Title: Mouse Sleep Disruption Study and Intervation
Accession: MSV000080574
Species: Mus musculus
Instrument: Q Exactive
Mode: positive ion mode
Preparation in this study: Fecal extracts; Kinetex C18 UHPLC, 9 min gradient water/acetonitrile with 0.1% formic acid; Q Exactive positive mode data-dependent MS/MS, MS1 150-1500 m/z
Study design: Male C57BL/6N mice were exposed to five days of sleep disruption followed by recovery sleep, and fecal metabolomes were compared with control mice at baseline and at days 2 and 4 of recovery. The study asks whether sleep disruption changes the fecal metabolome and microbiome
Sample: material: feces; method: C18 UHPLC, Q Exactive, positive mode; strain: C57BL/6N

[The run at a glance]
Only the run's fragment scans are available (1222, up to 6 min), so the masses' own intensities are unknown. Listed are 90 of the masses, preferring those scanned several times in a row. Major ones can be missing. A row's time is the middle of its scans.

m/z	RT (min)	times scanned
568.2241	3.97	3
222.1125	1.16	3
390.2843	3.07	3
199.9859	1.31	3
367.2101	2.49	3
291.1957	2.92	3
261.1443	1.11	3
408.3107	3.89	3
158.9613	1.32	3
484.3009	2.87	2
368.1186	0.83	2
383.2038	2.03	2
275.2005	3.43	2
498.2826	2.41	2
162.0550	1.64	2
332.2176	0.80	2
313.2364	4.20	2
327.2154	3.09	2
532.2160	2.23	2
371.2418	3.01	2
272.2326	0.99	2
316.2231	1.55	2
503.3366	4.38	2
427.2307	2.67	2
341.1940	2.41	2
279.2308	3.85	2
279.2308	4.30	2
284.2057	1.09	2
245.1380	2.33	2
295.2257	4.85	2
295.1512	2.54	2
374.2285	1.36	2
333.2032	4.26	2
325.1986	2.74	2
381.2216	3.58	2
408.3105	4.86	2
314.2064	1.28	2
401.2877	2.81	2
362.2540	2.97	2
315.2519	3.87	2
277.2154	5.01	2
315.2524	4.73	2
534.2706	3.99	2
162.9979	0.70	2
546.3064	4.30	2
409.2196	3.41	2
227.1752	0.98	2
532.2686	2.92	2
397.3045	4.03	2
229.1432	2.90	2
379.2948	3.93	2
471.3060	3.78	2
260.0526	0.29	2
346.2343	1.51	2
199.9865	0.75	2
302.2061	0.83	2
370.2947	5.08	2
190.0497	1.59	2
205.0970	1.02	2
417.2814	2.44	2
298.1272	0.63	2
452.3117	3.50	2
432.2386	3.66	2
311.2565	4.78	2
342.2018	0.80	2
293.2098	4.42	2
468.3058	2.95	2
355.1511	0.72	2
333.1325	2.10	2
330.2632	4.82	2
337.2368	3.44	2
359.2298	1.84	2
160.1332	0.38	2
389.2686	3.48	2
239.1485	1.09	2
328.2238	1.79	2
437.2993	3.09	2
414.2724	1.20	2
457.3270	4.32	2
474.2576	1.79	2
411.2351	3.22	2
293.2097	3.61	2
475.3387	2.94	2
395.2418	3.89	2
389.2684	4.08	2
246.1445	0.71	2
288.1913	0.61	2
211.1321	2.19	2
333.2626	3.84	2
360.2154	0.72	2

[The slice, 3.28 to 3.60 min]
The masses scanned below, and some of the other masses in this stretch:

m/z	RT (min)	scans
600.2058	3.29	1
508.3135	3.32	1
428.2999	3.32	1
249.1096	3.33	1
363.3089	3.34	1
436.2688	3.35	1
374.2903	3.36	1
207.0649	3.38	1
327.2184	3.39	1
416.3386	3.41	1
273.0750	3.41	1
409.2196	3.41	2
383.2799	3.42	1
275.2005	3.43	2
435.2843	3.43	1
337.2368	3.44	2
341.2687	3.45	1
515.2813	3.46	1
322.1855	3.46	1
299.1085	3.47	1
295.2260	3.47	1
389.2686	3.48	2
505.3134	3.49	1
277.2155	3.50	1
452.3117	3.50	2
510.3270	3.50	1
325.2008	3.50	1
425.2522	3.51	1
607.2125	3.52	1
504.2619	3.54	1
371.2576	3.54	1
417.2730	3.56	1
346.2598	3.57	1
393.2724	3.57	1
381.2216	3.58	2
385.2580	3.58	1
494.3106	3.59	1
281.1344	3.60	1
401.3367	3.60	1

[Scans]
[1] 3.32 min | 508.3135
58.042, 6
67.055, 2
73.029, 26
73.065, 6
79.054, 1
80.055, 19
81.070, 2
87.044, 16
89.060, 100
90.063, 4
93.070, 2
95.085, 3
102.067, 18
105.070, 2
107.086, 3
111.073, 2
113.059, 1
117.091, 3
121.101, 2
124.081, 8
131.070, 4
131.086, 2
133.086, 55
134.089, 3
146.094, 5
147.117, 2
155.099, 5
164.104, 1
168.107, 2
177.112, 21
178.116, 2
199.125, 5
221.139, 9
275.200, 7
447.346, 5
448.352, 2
Ion C24H46NO10+, likely [M+NH4]+ of C24H42O10; structure open.
Ranked candidates for C24H42O10 [M+NH4]+: OCCOCCOCCOCCOCCOCCOCCOCCOCCOc1ccccc1 47% | something else 53%
Peak formulas, by exact mass: 275.200 C18H27O2+ | 221.139 C10H21O5+ | 177.112 C8H17O4+ | 133.086 C6H13O3+ | 89.060 C4H9O2+ | 87.044 C4H7O2+ | 73.065 C4H9O+ | 73.029 C3H5O2+

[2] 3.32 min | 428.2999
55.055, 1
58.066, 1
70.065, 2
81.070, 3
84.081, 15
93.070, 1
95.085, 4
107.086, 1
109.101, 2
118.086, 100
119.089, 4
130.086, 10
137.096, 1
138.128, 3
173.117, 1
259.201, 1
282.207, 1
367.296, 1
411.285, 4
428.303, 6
Tentative formulas, best first: C23H42NO6+ 0.64. Assuming C23H42NO6+: peaks explained: 130.086 C6H12NO2+, 118.086 C5H12NO2+, 95.085 C7H11+, 84.081 C5H10N+. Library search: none.

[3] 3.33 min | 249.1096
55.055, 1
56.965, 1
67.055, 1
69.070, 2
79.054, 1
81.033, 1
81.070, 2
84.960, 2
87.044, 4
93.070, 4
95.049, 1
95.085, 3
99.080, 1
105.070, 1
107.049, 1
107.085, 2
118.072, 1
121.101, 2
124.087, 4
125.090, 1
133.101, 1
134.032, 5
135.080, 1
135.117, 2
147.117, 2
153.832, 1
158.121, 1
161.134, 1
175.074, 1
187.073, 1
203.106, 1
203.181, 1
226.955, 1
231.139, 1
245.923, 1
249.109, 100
Tentative composition C12H18NaO4+.
Peak formulas, by exact mass: 249.109 C12H18NaO4+ (precursor) | 187.073 C10H12NaO2+ (C2H6O2 lost) | 175.074 C9H12NaO2+ (C3H6O2 lost) | 147.117 C11H15+ | 135.117 C10H15+ | 135.080 C9H11O+ | 133.101 C10H13+ | 121.101 C9H13+ | 107.085 C8H11+ | 107.049 C7H7O+ | 105.070 C8H9+ | 99.080 C6H11O+ | 95.085 C7H11+ | 95.049 C6H7O+ | 93.070 C7H9+ | 87.044 C4H7O2+ | 81.070 C6H9+ | 81.033 C5H5O+ | 79.054 C6H7+ | 69.070 C5H9+ | 67.055 C5H7+ | 55.055 C4H7+

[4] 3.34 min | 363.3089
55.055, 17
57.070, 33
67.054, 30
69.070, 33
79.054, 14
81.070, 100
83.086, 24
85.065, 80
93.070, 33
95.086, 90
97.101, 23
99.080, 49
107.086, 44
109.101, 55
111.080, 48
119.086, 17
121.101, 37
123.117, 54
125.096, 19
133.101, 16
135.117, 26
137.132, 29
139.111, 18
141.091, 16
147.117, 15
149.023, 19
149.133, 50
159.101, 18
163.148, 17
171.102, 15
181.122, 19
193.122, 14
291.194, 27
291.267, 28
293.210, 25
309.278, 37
Precursor loses 3 H2O to 309.278. By mass alone: 163.148 C12H19+, 149.133 C11H17+, 147.117 C11H15+, 137.132 C10H17+, 135.117 C10H15+, 133.101 C10H13+, 123.117 C9H15+, 121.101 C9H13+, 119.086 C9H11+, 109.101 C8H13+, 107.086 C8H11+, 97.101 C7H13+, 95.086 C7H11+, 93.070 C7H9+, 83.086 C6H11+, 81.070 C6H9+, 79.054 C6H7+, 69.070 C5H9+, 67.054 C5H7+, 57.070 C4H9+, 55.055 C4H7+. No confident formula. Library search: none.

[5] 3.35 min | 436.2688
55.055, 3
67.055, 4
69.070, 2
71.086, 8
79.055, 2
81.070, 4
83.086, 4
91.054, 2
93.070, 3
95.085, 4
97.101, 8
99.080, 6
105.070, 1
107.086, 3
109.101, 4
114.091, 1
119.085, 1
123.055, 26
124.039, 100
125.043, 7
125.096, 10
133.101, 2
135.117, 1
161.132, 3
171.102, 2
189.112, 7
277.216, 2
By mass alone: 97.101 C7H13+, 71.086 C5H11+. No confident formula. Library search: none.

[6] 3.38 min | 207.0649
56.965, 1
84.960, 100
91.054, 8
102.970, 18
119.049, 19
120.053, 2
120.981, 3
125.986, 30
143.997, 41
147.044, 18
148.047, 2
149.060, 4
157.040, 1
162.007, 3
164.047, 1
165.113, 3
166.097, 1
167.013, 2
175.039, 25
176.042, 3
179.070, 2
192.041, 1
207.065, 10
Probably not a sample metabolite as such: calcium adduct ion, CaC5H15N2O4+.

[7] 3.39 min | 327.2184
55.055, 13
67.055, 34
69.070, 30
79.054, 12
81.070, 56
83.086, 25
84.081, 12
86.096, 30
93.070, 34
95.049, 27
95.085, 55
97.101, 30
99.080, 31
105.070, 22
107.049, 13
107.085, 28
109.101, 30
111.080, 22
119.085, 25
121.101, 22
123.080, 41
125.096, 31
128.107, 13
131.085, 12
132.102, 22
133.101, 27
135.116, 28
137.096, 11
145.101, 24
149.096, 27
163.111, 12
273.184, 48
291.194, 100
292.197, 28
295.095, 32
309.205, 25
By mass alone: 149.096 C10H13O+, 135.116 C10H15+, 133.101 C10H13+, 121.101 C9H13+, 119.085 C9H11+, 109.101 C8H13+, 107.085 C8H11+, 105.070 C8H9+, 97.101 C7H13+, 95.085 C7H11+, 93.070 C7H9+, 86.096 C5H12N+, 84.081 C5H10N+, 83.086 C6H11+, 81.070 C6H9+, 79.054 C6H7+, 69.070 C5H9+, 67.055 C5H7+, 55.055 C4H7+. No confident formula. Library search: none.

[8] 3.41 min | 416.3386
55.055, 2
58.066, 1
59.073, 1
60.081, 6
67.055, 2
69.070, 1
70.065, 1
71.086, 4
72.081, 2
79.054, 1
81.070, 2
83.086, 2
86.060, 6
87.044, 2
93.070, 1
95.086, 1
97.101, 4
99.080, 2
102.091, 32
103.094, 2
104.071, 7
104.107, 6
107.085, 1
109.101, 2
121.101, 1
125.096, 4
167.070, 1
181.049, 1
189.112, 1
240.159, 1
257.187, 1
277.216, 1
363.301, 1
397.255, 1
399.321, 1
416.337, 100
Tentative composition C23H46NO5+. A better scan would help confirm this.
Peak formulas, by exact mass: 416.337 C23H46NO5+ (precursor) | 125.096 C8H13O+ | 109.101 C8H13+ | 107.085 C8H11+ | 104.107 C5H14NO+ | 104.071 C4H10NO2+ | 102.091 C5H12NO+ | 99.080 C6H11O+ | 97.101 C7H13+ | 95.086 C7H11+ | 93.070 C7H9+ | 87.044 C4H7O2+ | 86.060 C4H8NO+ | 83.086 C6H11+ | 81.070 C6H9+ | 72.081 C4H10N+ | 71.086 C5H11+ | 69.070 C5H9+ | 67.055 C5H7+ | 60.081 C3H10N+ | 55.055 C4H7+

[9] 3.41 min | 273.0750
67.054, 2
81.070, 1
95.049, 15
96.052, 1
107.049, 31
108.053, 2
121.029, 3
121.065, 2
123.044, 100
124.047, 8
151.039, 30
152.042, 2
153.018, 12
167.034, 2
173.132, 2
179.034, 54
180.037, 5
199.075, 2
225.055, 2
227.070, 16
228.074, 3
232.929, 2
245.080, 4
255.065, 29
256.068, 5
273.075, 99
Tentatively BIDD:ER0071, O=C1c2c(O)cc(O)cc2OCC1c1ccc(O)cc1 (C15H12O5, [M+H]+). Likely class: Isoflavonoids.
Ranked candidates for C15H12O5 [M+H]+: BIDD:ER0071, O=C1c2c(O)cc(O)cc2OCC1c1ccc(O)cc1 53% | 6-Hydroxydihydrodaidzein, O=C1c2cc(O)c(O)cc2OCC1c1ccc(O)cc1 18% | 8-Hydroxydihydrodaidzein, O=C1c2ccc(O)c(O)c2OCC1c1ccc(O)cc1 5% | 7,8-dihydroxy-3-(4-hydroxyphenyl)-3,4-dihydrochromen-2-one, O=C1Oc2c(ccc(O)c2O)CC1c1ccc(O)cc1 4% | something else 20%
Peak formulas, by exact mass: 273.075 C15H13O5+ (precursor) | 255.065 C15H11O4+ (H2O lost) | 227.070 C14H11O3+ (CH2O2 lost) | 179.034 C9H7O4+ (C6H6O lost) | 153.018 C7H5O4+ | 151.039 C8H7O3+ | 123.044 C7H7O2+ | 107.049 C7H7O+ | 95.049 C6H7O+

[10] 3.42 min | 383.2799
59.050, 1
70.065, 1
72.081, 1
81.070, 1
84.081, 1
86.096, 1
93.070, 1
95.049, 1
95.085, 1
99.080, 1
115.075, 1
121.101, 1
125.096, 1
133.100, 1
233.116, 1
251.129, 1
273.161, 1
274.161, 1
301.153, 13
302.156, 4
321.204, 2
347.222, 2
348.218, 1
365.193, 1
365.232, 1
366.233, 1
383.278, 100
Tentative composition C22H39O5+. A better scan would help confirm this.

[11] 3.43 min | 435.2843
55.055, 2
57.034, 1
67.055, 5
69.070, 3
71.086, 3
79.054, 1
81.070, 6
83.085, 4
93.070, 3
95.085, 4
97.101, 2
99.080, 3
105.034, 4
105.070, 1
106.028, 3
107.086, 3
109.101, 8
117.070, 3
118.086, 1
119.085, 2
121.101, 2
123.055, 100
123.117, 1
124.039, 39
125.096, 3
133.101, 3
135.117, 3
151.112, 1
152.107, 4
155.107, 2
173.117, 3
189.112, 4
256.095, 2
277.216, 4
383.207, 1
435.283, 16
Tentative composition C24H39N2O5+. A better scan would help confirm this.
Peak formulas, by exact mass: 435.283 C24H39N2O5+ (precursor) | 152.107 C9H14NO+ | 124.039 C6H6NO2+ | 123.055 C6H7N2O+ | 109.101 C8H13+ | 105.034 C7H5O+ | 81.070 C6H9+ | 67.055 C5H7+

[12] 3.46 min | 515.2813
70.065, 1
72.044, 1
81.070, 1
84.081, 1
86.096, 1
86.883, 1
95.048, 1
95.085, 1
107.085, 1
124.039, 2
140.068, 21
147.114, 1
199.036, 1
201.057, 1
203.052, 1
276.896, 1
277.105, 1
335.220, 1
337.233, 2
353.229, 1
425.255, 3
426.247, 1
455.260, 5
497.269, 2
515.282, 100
Composition C24H44NaO10+; not identified further. Another ion of the same compound would help confirm this.

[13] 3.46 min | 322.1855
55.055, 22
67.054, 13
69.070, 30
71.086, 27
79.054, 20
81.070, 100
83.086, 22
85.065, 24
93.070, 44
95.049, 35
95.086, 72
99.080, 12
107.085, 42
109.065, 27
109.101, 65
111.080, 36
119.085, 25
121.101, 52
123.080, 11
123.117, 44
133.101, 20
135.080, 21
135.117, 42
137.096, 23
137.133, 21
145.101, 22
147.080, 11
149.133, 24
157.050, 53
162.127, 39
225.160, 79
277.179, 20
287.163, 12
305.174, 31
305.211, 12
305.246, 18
Tentative composition C14H28NO7+.
Peak formulas, by exact mass: 162.127 C11H16N+ | 157.050 C7H9O4+ | 149.133 C11H17+ | 147.080 C10H11O+ | 145.101 C11H13+ | 137.133 C10H17+ | 137.096 C9H13O+ | 135.117 C10H15+ | 135.080 C9H11O+ | 133.101 C10H13+ | 123.117 C9H15+ | 123.080 C8H11O+ | 121.101 C9H13+ | 119.085 C9H11+ | 111.080 C7H11O+ | 109.101 C8H13+ | 109.065 C7H9O+ | 107.085 C8H11+ | 99.080 C6H11O+ | 95.086 C7H11+ | 95.049 C6H7O+ | 93.070 C7H9+ | 85.065 C5H9O+ | 83.086 C6H11+ | 81.070 C6H9+ | 79.054 C6H7+ | 71.086 C5H11+ | 69.070 C5H9+ | 67.054 C5H7+ | 55.055 C4H7+

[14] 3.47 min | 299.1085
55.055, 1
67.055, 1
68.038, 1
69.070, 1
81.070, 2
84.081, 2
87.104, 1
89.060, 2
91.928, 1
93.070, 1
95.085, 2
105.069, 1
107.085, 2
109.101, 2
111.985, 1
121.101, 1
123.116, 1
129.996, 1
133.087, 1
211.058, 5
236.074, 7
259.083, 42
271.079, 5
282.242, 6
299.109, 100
Composition C12H20NaO7+; not identified further. A better scan would help confirm this.

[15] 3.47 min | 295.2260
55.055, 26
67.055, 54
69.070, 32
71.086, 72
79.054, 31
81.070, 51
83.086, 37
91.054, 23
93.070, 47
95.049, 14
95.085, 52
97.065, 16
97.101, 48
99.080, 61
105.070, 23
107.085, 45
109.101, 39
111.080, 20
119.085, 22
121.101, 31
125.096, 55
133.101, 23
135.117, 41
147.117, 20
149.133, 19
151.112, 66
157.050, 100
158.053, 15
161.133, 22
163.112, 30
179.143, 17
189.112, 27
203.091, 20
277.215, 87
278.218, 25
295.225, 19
Composition C18H31O3+; not identified further.
Peak formulas, by exact mass: 295.225 C18H31O3+ (precursor) | 277.215 C18H29O2+ (H2O lost) | 179.143 C12H19O+ | 163.112 C11H15O+ | 161.133 C12H17+ | 151.112 C10H15O+ | 149.133 C11H17+ | 147.117 C11H15+ | 135.117 C10H15+ | 133.101 C10H13+ | 125.096 C8H13O+ | 121.101 C9H13+ | 119.085 C9H11+ | 111.080 C7H11O+ | 109.101 C8H13+ | 107.085 C8H11+ | 105.070 C8H9+ | 99.080 C6H11O+ | 97.101 C7H13+ | 97.065 C6H9O+ | 95.085 C7H11+ | 95.049 C6H7O+ | 93.070 C7H9+ | 91.054 C7H7+ | 83.086 C6H11+ | 81.070 C6H9+ | 79.054 C6H7+ | 71.086 C5H11+ | 69.070 C5H9+ | 67.055 C5H7+ | 55.055 C4H7+

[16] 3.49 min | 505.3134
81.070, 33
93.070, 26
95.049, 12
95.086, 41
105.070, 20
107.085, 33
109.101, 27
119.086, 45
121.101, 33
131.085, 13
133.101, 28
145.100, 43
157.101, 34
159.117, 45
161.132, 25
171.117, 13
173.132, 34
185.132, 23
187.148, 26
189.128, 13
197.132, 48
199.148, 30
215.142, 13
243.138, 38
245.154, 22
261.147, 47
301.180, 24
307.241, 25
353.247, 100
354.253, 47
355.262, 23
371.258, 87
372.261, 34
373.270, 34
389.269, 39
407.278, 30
Ion C29H45O7+, likely [M+H]+ of C29H44O7; structure open. A better scan would help confirm this.
Peak formulas, by exact mass: 407.278 C24H39O5+ (C5H6O2 lost) | 389.269 C24H37O4+ | 371.258 C24H35O3+ | 355.262 C24H35O2+ | 353.247 C24H33O2+ | 307.241 C23H31+ | 301.180 C19H25O3+ | 261.147 C16H21O3+ | 245.154 C16H21O2+ | 243.138 C16H19O2+ | 215.142 C15H19O+ | 199.148 C15H19+ | 197.132 C15H17+ | 189.128 C13H17O+ | 187.148 C14H19+ | 185.132 C14H17+ | 173.132 C13H17+ | 171.117 C13H15+ | 161.132 C12H17+ | 159.117 C12H15+ | 157.101 C12H13+ | 145.100 C11H13+ | 133.101 C10H13+ | 131.085 C10H11+ | 121.101 C9H13+ | 119.086 C9H11+ | 109.101 C8H13+ | 107.085 C8H11+ | 105.070 C8H9+ | 95.086 C7H11+ | 95.049 C6H7O+ | 93.070 C7H9+ | 81.070 C6H9+

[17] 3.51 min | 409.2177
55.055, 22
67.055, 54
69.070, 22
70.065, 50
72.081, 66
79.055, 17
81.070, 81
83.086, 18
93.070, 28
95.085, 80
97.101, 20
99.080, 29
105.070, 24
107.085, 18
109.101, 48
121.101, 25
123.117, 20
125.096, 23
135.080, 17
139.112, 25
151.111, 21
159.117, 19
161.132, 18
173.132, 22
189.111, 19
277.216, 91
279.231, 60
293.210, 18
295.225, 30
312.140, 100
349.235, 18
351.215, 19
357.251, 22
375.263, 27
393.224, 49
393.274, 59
By mass alone: 159.117 C12H15+, 123.117 C9H15+, 121.101 C9H13+, 109.101 C8H13+, 107.085 C8H11+, 105.070 C8H9+, 97.101 C7H13+, 95.085 C7H11+, 93.070 C7H9+, 83.086 C6H11+, 81.070 C6H9+, 79.055 C6H7+, 72.081 C4H10N+, 70.065 C4H8N+, 69.070 C5H9+, 67.055 C5H7+, 55.055 C4H7+. No confident formula. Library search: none.

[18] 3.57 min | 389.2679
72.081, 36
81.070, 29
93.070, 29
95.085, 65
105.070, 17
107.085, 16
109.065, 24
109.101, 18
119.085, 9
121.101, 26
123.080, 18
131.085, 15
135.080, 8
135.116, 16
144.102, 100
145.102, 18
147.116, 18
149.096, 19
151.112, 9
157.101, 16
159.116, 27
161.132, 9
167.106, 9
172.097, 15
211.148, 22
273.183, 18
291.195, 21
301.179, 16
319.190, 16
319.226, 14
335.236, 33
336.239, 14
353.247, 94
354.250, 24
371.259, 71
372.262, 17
Composition C24H37O4+; not identified further. Likely class: Steroids and steroid derivatives.
Ranked candidates for C24H36O4 [M+H]+: 3beta-Hydroxy-7-oxochol-5-en-24-oic Acid, CC(CCC(=O)O)C1CCC2C3C(=O)C=C4CC(O)CCC4(C)C3CCC12C 6% | 3,12-Diketocholanic acid, CC(CCC(=O)O)C1CCC2C3CCC4CC(=O)CCC4(C)C3CC(=O)C12C 4% | something else 90%
Peak formulas, by exact mass: 371.259 C24H35O3+ (H2O lost) | 353.247 C24H33O2+ (2 H2O lost) | 335.236 C24H31O+ (3 H2O lost) | 319.226 C20H31O3+ (C4H6O lost) | 319.190 C19H27O4+ (C5H10 lost) | 301.179 C19H25O3+ (C5H12O lost) | 291.195 C18H27O3+ (C6H10O lost) | 273.183 C18H25O2+ | 211.148 C16H19+ | 167.106 C10H15O2+ | 161.132 C12H17+ | 159.116 C12H15+ | 157.101 C12H13+ | 151.112 C10H15O+ | 149.096 C10H13O+ | 147.116 C11H15+ | 145.102 C11H13+ | 135.116 C10H15+ | 135.080 C9H11O+ | 131.085 C10H11+ | 123.080 C8H11O+ | 121.101 C9H13+ | 119.085 C9H11+ | 109.101 C8H13+ | 109.065 C7H9O+ | 107.085 C8H11+ | 105.070 C8H9+ | 95.085 C7H11+ | 93.070 C7H9+ | 81.070 C6H9+

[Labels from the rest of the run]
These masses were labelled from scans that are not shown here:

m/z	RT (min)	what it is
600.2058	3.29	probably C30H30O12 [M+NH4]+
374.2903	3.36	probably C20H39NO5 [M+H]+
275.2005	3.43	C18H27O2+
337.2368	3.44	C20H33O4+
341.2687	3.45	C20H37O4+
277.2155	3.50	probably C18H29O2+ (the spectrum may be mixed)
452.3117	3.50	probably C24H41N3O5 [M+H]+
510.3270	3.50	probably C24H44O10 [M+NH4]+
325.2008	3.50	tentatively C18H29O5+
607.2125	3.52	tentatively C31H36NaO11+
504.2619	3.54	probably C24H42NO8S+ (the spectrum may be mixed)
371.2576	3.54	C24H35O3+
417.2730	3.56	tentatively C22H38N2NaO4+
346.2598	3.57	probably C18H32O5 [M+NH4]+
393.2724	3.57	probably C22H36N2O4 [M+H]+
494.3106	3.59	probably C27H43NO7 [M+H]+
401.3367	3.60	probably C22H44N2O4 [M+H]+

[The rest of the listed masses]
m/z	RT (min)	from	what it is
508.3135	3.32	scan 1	probably C24H42O10 [M+NH4]+
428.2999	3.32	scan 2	no label
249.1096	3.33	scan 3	tentatively C12H18NaO4+
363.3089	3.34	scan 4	no label
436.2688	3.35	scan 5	no label
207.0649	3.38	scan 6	probably a calcium adduct ion
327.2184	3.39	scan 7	no label
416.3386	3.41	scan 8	tentatively C23H46NO5+
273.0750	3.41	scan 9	tentatively BIDD:ER0071, C15H12O5 [M+H]+
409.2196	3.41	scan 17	no label
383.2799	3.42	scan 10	tentatively C22H39O5+
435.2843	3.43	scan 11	tentatively C24H39N2O5+
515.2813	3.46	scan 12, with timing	probably [M+Na]+ of the molecule that gives 510.3270 (C24H44O10)
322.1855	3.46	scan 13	tentatively C14H28NO7+
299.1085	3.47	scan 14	probably C12H20NaO7+
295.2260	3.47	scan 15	C18H31O3+
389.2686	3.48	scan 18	C24H37O4+
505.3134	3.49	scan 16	probably C29H44O7 [M+H]+
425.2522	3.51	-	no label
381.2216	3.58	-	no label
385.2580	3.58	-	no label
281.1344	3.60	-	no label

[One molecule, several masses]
- At 3.50 min, 2 masses probably come from one molecule, C24H44O10: 510.3270 [M+NH4]+ and 515.2813 [M+Na]+.